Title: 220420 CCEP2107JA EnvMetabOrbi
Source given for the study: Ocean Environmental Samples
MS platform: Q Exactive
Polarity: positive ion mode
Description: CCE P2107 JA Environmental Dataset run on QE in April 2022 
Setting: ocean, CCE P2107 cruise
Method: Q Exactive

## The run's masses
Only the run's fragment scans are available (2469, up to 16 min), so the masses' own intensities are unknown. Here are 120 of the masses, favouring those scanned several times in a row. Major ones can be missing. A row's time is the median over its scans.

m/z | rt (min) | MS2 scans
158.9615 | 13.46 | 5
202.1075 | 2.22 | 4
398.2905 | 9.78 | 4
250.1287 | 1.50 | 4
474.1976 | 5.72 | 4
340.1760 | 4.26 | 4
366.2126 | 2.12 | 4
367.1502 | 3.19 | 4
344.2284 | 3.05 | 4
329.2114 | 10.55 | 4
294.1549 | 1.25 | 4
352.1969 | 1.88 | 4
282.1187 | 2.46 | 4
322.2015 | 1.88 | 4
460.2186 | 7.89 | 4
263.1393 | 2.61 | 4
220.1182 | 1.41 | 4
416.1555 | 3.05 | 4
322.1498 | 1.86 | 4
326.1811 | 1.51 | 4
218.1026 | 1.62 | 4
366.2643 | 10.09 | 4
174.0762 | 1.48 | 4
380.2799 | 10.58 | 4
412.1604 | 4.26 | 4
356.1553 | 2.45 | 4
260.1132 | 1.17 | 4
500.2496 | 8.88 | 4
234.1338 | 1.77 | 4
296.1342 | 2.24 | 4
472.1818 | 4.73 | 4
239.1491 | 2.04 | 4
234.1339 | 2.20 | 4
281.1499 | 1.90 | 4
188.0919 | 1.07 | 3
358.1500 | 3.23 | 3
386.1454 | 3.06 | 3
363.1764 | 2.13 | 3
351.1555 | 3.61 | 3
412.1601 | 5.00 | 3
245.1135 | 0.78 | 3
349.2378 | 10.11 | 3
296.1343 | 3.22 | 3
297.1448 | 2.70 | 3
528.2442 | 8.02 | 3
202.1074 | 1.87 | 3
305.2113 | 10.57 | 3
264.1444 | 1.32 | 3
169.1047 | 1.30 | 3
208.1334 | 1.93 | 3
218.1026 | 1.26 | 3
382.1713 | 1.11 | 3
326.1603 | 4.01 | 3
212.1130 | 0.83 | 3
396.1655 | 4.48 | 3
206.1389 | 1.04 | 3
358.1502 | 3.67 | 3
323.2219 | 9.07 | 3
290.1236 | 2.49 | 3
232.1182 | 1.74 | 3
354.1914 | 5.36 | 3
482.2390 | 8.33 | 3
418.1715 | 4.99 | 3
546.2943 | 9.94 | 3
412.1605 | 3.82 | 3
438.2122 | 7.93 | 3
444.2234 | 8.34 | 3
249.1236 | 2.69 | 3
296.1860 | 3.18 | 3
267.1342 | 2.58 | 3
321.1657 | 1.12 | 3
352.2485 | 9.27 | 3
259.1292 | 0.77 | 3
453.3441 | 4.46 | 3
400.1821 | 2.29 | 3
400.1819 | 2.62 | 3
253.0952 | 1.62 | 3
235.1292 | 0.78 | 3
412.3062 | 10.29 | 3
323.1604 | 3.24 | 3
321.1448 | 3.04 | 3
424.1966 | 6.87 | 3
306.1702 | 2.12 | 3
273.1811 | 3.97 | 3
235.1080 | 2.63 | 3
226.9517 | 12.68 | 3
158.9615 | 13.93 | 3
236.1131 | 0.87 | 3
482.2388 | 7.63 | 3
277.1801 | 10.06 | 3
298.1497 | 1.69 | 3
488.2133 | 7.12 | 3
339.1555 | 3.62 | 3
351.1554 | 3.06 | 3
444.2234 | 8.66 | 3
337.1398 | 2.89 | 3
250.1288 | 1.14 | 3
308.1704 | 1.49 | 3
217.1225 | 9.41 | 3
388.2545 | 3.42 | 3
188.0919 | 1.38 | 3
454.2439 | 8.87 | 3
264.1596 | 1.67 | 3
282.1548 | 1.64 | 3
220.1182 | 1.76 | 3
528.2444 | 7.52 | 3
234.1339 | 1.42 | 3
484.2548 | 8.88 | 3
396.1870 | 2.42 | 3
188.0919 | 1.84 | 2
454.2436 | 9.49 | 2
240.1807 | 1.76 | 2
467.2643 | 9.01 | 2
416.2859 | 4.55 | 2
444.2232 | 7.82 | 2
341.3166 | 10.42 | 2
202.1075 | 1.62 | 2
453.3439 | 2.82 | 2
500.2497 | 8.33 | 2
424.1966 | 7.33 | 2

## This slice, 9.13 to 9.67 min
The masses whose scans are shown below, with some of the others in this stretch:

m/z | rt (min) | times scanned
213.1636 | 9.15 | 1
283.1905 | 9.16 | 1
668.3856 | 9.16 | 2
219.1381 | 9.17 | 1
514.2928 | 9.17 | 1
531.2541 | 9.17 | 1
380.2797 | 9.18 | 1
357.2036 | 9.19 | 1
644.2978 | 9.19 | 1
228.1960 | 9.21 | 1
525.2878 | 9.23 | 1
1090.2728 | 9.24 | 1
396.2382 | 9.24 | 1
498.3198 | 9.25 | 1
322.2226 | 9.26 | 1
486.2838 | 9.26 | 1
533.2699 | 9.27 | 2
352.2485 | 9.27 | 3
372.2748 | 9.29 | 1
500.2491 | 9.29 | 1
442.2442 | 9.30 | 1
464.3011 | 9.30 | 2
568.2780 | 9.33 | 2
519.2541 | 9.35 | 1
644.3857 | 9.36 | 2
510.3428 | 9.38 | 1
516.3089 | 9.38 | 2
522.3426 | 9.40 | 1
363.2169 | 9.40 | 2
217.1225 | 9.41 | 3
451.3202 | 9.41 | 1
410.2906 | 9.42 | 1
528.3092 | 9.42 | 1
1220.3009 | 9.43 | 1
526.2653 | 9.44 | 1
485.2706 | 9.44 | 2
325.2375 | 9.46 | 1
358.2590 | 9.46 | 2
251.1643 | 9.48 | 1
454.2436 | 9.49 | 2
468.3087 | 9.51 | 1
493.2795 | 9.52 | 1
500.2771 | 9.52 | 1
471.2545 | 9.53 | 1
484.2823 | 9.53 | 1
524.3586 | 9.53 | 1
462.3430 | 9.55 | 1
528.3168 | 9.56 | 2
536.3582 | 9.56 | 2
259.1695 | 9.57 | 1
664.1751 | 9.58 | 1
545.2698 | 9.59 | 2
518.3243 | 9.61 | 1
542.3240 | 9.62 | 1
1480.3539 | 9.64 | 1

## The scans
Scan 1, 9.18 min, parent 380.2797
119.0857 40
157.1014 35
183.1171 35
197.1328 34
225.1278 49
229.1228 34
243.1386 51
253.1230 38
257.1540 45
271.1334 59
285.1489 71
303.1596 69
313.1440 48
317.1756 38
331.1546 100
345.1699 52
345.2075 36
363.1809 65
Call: Small ions: 157.1014 C12H13+, 119.0857 C9H11+.

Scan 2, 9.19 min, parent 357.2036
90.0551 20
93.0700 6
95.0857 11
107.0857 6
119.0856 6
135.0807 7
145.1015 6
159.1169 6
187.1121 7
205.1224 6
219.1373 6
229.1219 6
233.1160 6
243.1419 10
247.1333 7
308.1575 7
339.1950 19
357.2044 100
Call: Best ion formula, uncertain: C20H30NaO4+. Estimated probability 0.66.
Peaks: m/z 357.2044 C20H30NaO4+ (precursor) | m/z 247.1333 C15H19O3+ loss of C5H11NaO | m/z 233.1160 C12H18NaO3+ loss of C8H12O | m/z 229.1219 C15H17O2+ | m/z 219.1373 C14H19O2+ loss of C6H11NaO2 | m/z 205.1224 C13H17O2+ loss of C7H13NaO2 | m/z 187.1121 C13H15O+ loss of C7H15NaO3 | m/z 159.1169 C12H15+ loss of C8H15NaO4 | m/z 145.1015 C11H13+ | m/z 135.0807 C9H11O+ | m/z 119.0856 C9H11+ | m/z 107.0857 C8H11+ | m/z 95.0857 C7H11+ | m/z 93.0700 C7H9+

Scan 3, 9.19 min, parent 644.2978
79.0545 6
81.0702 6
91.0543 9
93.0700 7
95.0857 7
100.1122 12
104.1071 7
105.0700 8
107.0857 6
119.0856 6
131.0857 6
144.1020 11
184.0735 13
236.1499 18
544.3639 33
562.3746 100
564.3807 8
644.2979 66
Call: Small ions: 144.1020 C7H14NO2+, 131.0857 C10H11+, 119.0856 C9H11+, 107.0857 C8H11+, 105.0700 C8H9+, 104.1071 C5H14NO+, 100.1122 C6H14N+, 95.0857 C7H11+, 93.0700 C7H9+, 91.0543 C7H7+, 81.0702 C6H9+, 79.0545 C6H7+.

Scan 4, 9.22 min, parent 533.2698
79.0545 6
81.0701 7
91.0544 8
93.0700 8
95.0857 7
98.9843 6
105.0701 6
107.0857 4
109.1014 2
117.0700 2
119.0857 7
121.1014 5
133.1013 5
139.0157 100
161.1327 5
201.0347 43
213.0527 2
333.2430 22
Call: Tentative formulas, best first: C26H46O7PS+, score 0.09. Small ions: 121.1014 C9H13+, 119.0857 C9H11+, 105.0701 C8H9+, 95.0857 C7H11+, 93.0700 C7H9+, 91.0544 C7H7+, 81.0701 C6H9+, 79.0545 C6H7+.

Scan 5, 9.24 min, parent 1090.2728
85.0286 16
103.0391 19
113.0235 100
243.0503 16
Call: Small ions: 113.0235 C5H5O3+, 103.0391 C4H7O3+, 85.0286 C4H5O2+.

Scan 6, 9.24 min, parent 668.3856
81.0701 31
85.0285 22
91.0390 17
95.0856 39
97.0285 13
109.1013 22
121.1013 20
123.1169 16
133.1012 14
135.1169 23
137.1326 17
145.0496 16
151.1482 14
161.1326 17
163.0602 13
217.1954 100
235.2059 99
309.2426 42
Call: Best ion formula, uncertain: C31H58NO14+.
Peaks: m/z 309.2426 C19H33O3+ | m/z 235.2059 C16H27O+ | m/z 217.1954 C16H25+ | m/z 163.0602 C6H11O5+ | m/z 161.1326 C12H17+ | m/z 151.1482 C11H19+ | m/z 145.0496 C6H9O4+ | m/z 137.1326 C10H17+ | m/z 135.1169 C10H15+ | m/z 133.1012 C10H13+ | m/z 123.1169 C9H15+ | m/z 121.1013 C9H13+ | m/z 109.1013 C8H13+ | m/z 97.0285 C5H5O2+ | m/z 95.0856 C7H11+ | m/z 91.0390 C3H7O3+ | m/z 85.0285 C4H5O2+ | m/z 81.0701 C6H9+

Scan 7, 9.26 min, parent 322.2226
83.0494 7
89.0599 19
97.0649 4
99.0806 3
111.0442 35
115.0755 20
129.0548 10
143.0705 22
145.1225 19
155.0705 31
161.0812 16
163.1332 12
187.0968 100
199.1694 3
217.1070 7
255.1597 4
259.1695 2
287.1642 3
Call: The ion is C15H32NO6+. Estimated probability 1.00.
Peaks: m/z 163.1332 C8H19O3+ loss of C7H13NO3 | m/z 161.0812 C7H13O4+ loss of C8H19NO2 | m/z 155.0705 C8H11O3+ | m/z 145.1225 C8H17O2+ loss of C7H15NO4 | m/z 143.0705 C7H11O3+ | m/z 129.0548 C6H9O3+ | m/z 115.0755 C6H11O2+ | m/z 111.0442 C6H7O2+ | m/z 97.0649 C6H9O+ | m/z 89.0599 C4H9O2+ | m/z 83.0494 C5H7O+

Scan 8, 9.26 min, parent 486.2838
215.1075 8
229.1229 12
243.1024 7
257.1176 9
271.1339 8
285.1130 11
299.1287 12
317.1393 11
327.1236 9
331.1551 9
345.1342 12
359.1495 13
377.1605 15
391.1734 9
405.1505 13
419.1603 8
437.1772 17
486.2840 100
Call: The ion is C26H41NNaO6+. This ion alone may not settle the call.

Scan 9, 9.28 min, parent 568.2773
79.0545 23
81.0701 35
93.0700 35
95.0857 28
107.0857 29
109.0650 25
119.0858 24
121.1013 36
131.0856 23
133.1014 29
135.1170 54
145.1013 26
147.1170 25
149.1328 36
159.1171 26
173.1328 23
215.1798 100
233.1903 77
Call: A weak lead: SQMG 16:3, C25H42O11S, [M+NH4]+. Estimated probability 0.71.
Peaks: m/z 233.1903 C16H25O+ | m/z 215.1798 C16H23+ | m/z 173.1328 C13H17+ | m/z 159.1171 C12H15+ | m/z 149.1328 C11H17+ | m/z 147.1170 C11H15+ | m/z 145.1013 C11H13+ | m/z 135.1170 C10H15+ | m/z 133.1014 C10H13+ | m/z 131.0856 C10H11+ | m/z 121.1013 C9H13+ | m/z 119.0858 C9H11+ | m/z 109.0650 C7H9O+ | m/z 107.0857 C8H11+ | m/z 95.0857 C7H11+ | m/z 93.0700 C7H9+ | m/z 81.0701 C6H9+ | m/z 79.0545 C6H7+

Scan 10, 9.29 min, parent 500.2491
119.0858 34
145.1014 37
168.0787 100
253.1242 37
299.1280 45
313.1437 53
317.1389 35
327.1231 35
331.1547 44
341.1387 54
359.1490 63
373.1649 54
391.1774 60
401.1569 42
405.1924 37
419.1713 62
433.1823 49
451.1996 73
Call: Ion C24H38NO10+, likely [M+NH4]+ of C24H34O10; structure open. Estimated probability 0.86.
Peaks: m/z 419.1713 C22H27O8+ | m/z 405.1924 C22H29O7+ | m/z 373.1649 C21H25O6+ | m/z 168.0787 C9H12O3+• | m/z 145.1014 C11H13+ | m/z 119.0858 C9H11+

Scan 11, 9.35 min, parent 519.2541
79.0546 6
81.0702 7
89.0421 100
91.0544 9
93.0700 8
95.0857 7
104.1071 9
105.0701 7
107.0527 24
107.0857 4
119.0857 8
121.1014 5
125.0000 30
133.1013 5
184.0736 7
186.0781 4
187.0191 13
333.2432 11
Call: Best ion formula, uncertain: C25H44O7PS+. Estimated probability 0.70.
Peaks: m/z 333.2432 C21H33O3+ loss of C4H11O4PS | m/z 187.0191 C4H12O4PS+ | m/z 133.1013 C10H13+ | m/z 125.0000 C2H6O4P+ | m/z 121.1014 C9H13+ | m/z 119.0857 C9H11+ | m/z 107.0857 C8H11+ | m/z 107.0527 C4H11OS+ | m/z 105.0701 C8H9+ | m/z 95.0857 C7H11+ | m/z 93.0700 C7H9+ | m/z 91.0544 C7H7+ | m/z 89.0421 C4H9S+ | m/z 81.0702 C6H9+ | m/z 79.0546 C6H7+

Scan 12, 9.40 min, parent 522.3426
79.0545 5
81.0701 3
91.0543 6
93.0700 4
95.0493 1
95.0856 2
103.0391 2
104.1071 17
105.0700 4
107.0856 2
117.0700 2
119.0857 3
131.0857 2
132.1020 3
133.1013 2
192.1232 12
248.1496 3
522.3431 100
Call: Best ion formula, uncertain: C29H48NO7+. Estimated probability 0.75.
Peaks: m/z 522.3431 C29H48NO7+ (precursor) | m/z 248.1496 C11H22NO5+ | m/z 192.1232 C8H18NO4+ | m/z 133.1013 C10H13+ | m/z 132.1020 C6H14NO2+ | m/z 131.0857 C10H11+ | m/z 119.0857 C9H11+ | m/z 117.0700 C9H9+ | m/z 107.0856 C8H11+ | m/z 105.0700 C8H9+ | m/z 104.1071 C5H14NO+ | m/z 103.0391 C4H7O3+ | m/z 95.0856 C7H11+ | m/z 95.0493 C6H7O+ | m/z 93.0700 C7H9+ | m/z 91.0543 C7H7+ | m/z 81.0701 C6H9+ | m/z 79.0545 C6H7+

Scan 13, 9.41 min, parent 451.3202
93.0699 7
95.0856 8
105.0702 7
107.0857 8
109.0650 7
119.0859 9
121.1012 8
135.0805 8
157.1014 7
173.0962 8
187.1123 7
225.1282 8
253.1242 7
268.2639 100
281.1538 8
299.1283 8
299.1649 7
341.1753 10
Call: Small ions: 157.1014 C12H13+, 135.0805 C9H11O+, 121.1012 C9H13+, 119.0859 C9H11+, 109.0650 C7H9O+, 107.0857 C8H11+, 105.0702 C8H9+, 95.0856 C7H11+, 93.0699 C7H9+.

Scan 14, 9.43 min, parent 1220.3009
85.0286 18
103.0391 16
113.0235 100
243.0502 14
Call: Small ions: 113.0235 C5H5O3+, 103.0391 C4H7O3+, 85.0286 C4H5O2+.

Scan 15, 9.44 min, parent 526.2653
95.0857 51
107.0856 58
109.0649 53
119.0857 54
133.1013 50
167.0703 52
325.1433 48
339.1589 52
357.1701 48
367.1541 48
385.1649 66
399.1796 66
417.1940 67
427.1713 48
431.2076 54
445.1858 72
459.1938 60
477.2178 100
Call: Ion C26H40NO10+, likely [M+NH4]+ of C26H36O10; structure open. Estimated probability 0.98.
Peaks: m/z 445.1858 C24H29O8+ | m/z 431.2076 C24H31O7+ | m/z 399.1796 C23H27O6+ | m/z 167.0703 C9H11O3+ | m/z 133.1013 C10H13+ | m/z 119.0857 C9H11+ | m/z 109.0649 C7H9O+ | m/z 107.0856 C8H11+ | m/z 95.0857 C7H11+

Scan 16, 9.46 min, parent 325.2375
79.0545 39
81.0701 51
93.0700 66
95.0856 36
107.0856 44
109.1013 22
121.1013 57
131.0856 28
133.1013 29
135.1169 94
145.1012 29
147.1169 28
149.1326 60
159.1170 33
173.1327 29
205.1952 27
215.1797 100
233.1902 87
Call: Probably MG 16:3, C19H32O4, as [M+H]+. Estimated probability 0.88.
Peaks: m/z 233.1902 C16H25O+ loss of C3H8O3 | m/z 215.1797 C16H23+ | m/z 205.1952 C15H25+ loss of C4H8O4 | m/z 173.1327 C13H17+ | m/z 159.1170 C12H15+ | m/z 149.1326 C11H17+ loss of C8H16O4 | m/z 147.1169 C11H15+ loss of C8H18O4 | m/z 145.1012 C11H13+ | m/z 135.1169 C10H15+ loss of C9H18O4 | m/z 133.1013 C10H13+ loss of C9H20O4 | m/z 131.0856 C10H11+ | m/z 121.1013 C9H13+ | m/z 109.1013 C8H13+ | m/z 107.0856 C8H11+ | m/z 95.0856 C7H11+ | m/z 93.0700 C7H9+ | m/z 81.0701 C6H9+ | m/z 79.0545 C6H7+

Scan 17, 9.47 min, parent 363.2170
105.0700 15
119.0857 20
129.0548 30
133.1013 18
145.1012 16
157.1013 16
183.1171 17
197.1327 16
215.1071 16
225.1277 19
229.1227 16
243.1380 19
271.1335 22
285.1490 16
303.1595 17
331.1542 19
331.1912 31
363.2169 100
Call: The ion is C21H31O5+. This scan alone may not settle the call. Estimated probability 0.97.
Peaks: m/z 363.2169 C21H31O5+ (precursor) | m/z 331.1912 C20H27O4+ loss of CH4O | m/z 303.1595 C18H23O4+ loss of C3H8O | m/z 285.1490 C18H21O3+ | m/z 243.1380 C16H19O2+ loss of C5H12O3 | m/z 229.1227 C15H17O2+ loss of C6H14O3 | m/z 215.1071 C14H15O2+ loss of C7H16O3 | m/z 197.1327 C15H17+ loss of C6H14O5 | m/z 183.1171 C14H15+ loss of C7H16O5 | m/z 157.1013 C12H13+ | m/z 145.1012 C11H13+ | m/z 133.1013 C10H13+ | m/z 129.0548 C6H9O3+ | m/z 119.0857 C9H11+ | m/z 105.0700 C8H9+

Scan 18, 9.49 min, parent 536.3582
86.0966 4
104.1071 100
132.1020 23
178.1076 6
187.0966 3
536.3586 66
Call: [M+H]+ of C30H49NO7; probably LDGCC 20:5, CCC=CCC=CCC=CCC=CCC=CCCCC(=O)OCC(O)COC(OCC[N+](C)(C)C)C(=O)[O-] or a near isomer. This scan alone may not settle the call. Estimated probability 0.73.
Peaks: m/z 536.3586 C30H50NO7+ (precursor) | m/z 178.1076 C7H16NO4+ | m/z 132.1020 C6H14NO2+ | m/z 104.1071 C5H14NO+ | m/z 86.0966 C5H12N+

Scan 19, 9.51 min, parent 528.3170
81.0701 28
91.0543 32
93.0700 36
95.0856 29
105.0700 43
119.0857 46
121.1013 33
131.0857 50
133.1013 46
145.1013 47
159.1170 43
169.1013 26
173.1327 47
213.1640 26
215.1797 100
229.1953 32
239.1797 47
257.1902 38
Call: Best ion formula, uncertain: C27H46NO9+. Estimated probability 0.60.
Peaks: m/z 257.1902 C18H25O+ | m/z 239.1797 C18H23+ | m/z 229.1953 C17H25+ | m/z 215.1797 C16H23+ | m/z 213.1640 C16H21+ | m/z 173.1327 C13H17+ | m/z 169.1013 C13H13+ | m/z 159.1170 C12H15+ | m/z 145.1013 C11H13+ | m/z 133.1013 C10H13+ | m/z 131.0857 C10H11+ | m/z 121.1013 C9H13+ | m/z 119.0857 C9H11+ | m/z 105.0700 C8H9+ | m/z 95.0856 C7H11+ | m/z 93.0700 C7H9+ | m/z 91.0543 C7H7+ | m/z 81.0701 C6H9+

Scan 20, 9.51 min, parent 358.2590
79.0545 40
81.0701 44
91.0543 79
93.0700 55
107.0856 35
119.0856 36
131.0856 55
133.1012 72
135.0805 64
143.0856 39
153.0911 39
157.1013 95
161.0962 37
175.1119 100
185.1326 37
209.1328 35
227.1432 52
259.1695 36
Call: Ion C19H36NO5+, likely [M+NH4]+ of C19H32O5; structure open. Estimated probability 0.80.
Peaks: m/z 259.1695 C17H23O2+ | m/z 227.1432 C16H19O+ | m/z 185.1326 C14H17+ | m/z 175.1119 C12H15O+ | m/z 161.0962 C11H13O+ | m/z 157.1013 C12H13+ | m/z 153.0911 C9H13O2+ | m/z 143.0856 C11H11+ | m/z 135.0805 C9H11O+ | m/z 133.1012 C10H13+ | m/z 131.0856 C10H11+ | m/z 119.0856 C9H11+ | m/z 107.0856 C8H11+ | m/z 93.0700 C7H9+ | m/z 91.0543 C7H7+ | m/z 81.0701 C6H9+ | m/z 79.0545 C6H7+

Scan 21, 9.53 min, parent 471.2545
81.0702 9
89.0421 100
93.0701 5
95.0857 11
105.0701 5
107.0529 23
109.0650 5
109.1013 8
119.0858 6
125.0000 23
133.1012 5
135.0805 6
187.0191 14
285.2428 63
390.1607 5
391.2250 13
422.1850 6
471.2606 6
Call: Tentative formulas, best first: C21H44O7PS+, score 0.10. Small ions: 135.0805 C9H11O+, 133.1012 C10H13+, 119.0858 C9H11+, 109.1013 C8H13+, 109.0650 C7H9O+, 105.0701 C8H9+, 95.0857 C7H11+, 93.0701 C7H9+, 81.0702 C6H9+.

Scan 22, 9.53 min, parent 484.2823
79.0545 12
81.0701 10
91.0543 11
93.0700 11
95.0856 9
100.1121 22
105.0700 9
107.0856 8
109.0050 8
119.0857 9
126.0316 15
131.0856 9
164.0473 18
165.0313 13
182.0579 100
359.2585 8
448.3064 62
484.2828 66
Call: Mass differences fit HCl to 448.3064. Small ions: 131.0856 C10H11+, 119.0857 C9H11+, 107.0856 C8H11+, 105.0700 C8H9+, 100.1121 C6H14N+, 95.0856 C7H11+, 93.0700 C7H9+, 91.0543 C7H7+, 81.0701 C6H9+, 79.0545 C6H7+.

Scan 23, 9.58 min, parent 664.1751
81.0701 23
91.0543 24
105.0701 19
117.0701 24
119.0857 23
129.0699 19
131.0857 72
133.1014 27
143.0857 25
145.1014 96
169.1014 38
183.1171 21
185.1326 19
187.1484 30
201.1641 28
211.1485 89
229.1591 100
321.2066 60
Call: Small ions: 169.1014 C13H13+, 145.1014 C11H13+, 143.0857 C11H11+, 133.1014 C10H13+, 131.0857 C10H11+, 129.0699 C10H9+, 119.0857 C9H11+, 117.0701 C9H9+, 105.0701 C8H9+, 91.0543 C7H7+, 81.0701 C6H9+.

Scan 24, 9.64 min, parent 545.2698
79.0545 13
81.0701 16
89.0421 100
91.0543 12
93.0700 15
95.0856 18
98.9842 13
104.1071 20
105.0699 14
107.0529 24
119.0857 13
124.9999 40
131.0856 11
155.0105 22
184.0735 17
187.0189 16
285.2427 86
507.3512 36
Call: Small ions: 131.0856 C10H11+, 119.0857 C9H11+, 105.0699 C8H9+, 104.1071 C5H14NO+, 95.0856 C7H11+, 93.0700 C7H9+, 91.0543 C7H7+, 81.0701 C6H9+, 79.0545 C6H7+.

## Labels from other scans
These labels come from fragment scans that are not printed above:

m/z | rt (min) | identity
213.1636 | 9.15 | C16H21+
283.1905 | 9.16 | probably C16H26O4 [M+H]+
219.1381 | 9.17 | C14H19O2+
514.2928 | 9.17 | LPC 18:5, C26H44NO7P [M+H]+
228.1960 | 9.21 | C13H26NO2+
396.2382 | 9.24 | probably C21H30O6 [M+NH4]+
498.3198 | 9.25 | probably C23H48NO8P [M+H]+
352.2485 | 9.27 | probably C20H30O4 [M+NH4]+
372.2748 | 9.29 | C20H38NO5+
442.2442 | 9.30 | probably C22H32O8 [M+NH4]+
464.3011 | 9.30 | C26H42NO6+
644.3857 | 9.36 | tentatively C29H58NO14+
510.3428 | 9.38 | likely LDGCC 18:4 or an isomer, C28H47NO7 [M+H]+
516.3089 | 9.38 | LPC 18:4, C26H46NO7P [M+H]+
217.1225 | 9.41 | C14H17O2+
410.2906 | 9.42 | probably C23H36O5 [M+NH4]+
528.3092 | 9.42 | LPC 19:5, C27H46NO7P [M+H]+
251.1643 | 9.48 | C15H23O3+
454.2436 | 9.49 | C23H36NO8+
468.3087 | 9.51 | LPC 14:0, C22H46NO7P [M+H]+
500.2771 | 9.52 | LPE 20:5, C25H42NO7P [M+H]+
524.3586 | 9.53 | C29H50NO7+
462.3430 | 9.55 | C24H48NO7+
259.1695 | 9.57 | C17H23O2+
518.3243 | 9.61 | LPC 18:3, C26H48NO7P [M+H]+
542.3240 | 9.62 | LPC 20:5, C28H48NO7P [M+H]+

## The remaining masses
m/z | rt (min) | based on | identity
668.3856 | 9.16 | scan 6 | tentatively C31H58NO14+
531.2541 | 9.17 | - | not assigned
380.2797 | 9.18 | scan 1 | not assigned
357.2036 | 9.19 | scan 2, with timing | probably [M+Na]+ of the molecule that gives 352.2485 (C20H30O4)
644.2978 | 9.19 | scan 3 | not assigned
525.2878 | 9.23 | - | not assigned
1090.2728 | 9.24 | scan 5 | not assigned
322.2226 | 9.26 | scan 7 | C15H32NO6+
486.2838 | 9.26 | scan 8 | probably C26H41NNaO6+
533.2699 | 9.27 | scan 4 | not assigned
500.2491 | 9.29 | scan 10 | probably C24H34O10 [M+NH4]+
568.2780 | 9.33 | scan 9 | tentatively SQMG 16:3, C25H42O11S [M+NH4]+
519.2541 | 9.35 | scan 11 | tentatively C25H44O7PS+
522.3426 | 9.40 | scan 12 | tentatively C29H48NO7+
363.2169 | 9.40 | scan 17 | probably C21H31O5+
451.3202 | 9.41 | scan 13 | not assigned
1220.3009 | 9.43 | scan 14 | not assigned
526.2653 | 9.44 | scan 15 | probably C26H36O10 [M+NH4]+
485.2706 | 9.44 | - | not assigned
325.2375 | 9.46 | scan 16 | likely MG 16:3, C19H32O4 [M+H]+
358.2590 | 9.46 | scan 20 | probably C19H32O5 [M+NH4]+
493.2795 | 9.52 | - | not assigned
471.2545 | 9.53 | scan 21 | not assigned
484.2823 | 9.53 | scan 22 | not assigned
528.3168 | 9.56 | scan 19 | tentatively C27H46NO9+
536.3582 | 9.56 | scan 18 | likely LDGCC 20:5 or an isomer, C30H49NO7 [M+H]+
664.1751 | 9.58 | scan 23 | not assigned
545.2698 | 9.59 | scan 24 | not assigned
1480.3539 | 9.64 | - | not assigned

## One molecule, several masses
- At 9.27 min, 2 masses probably come from one molecule, C20H30O4: 352.2485 [M+NH4]+ and 357.2036 [M+Na]+.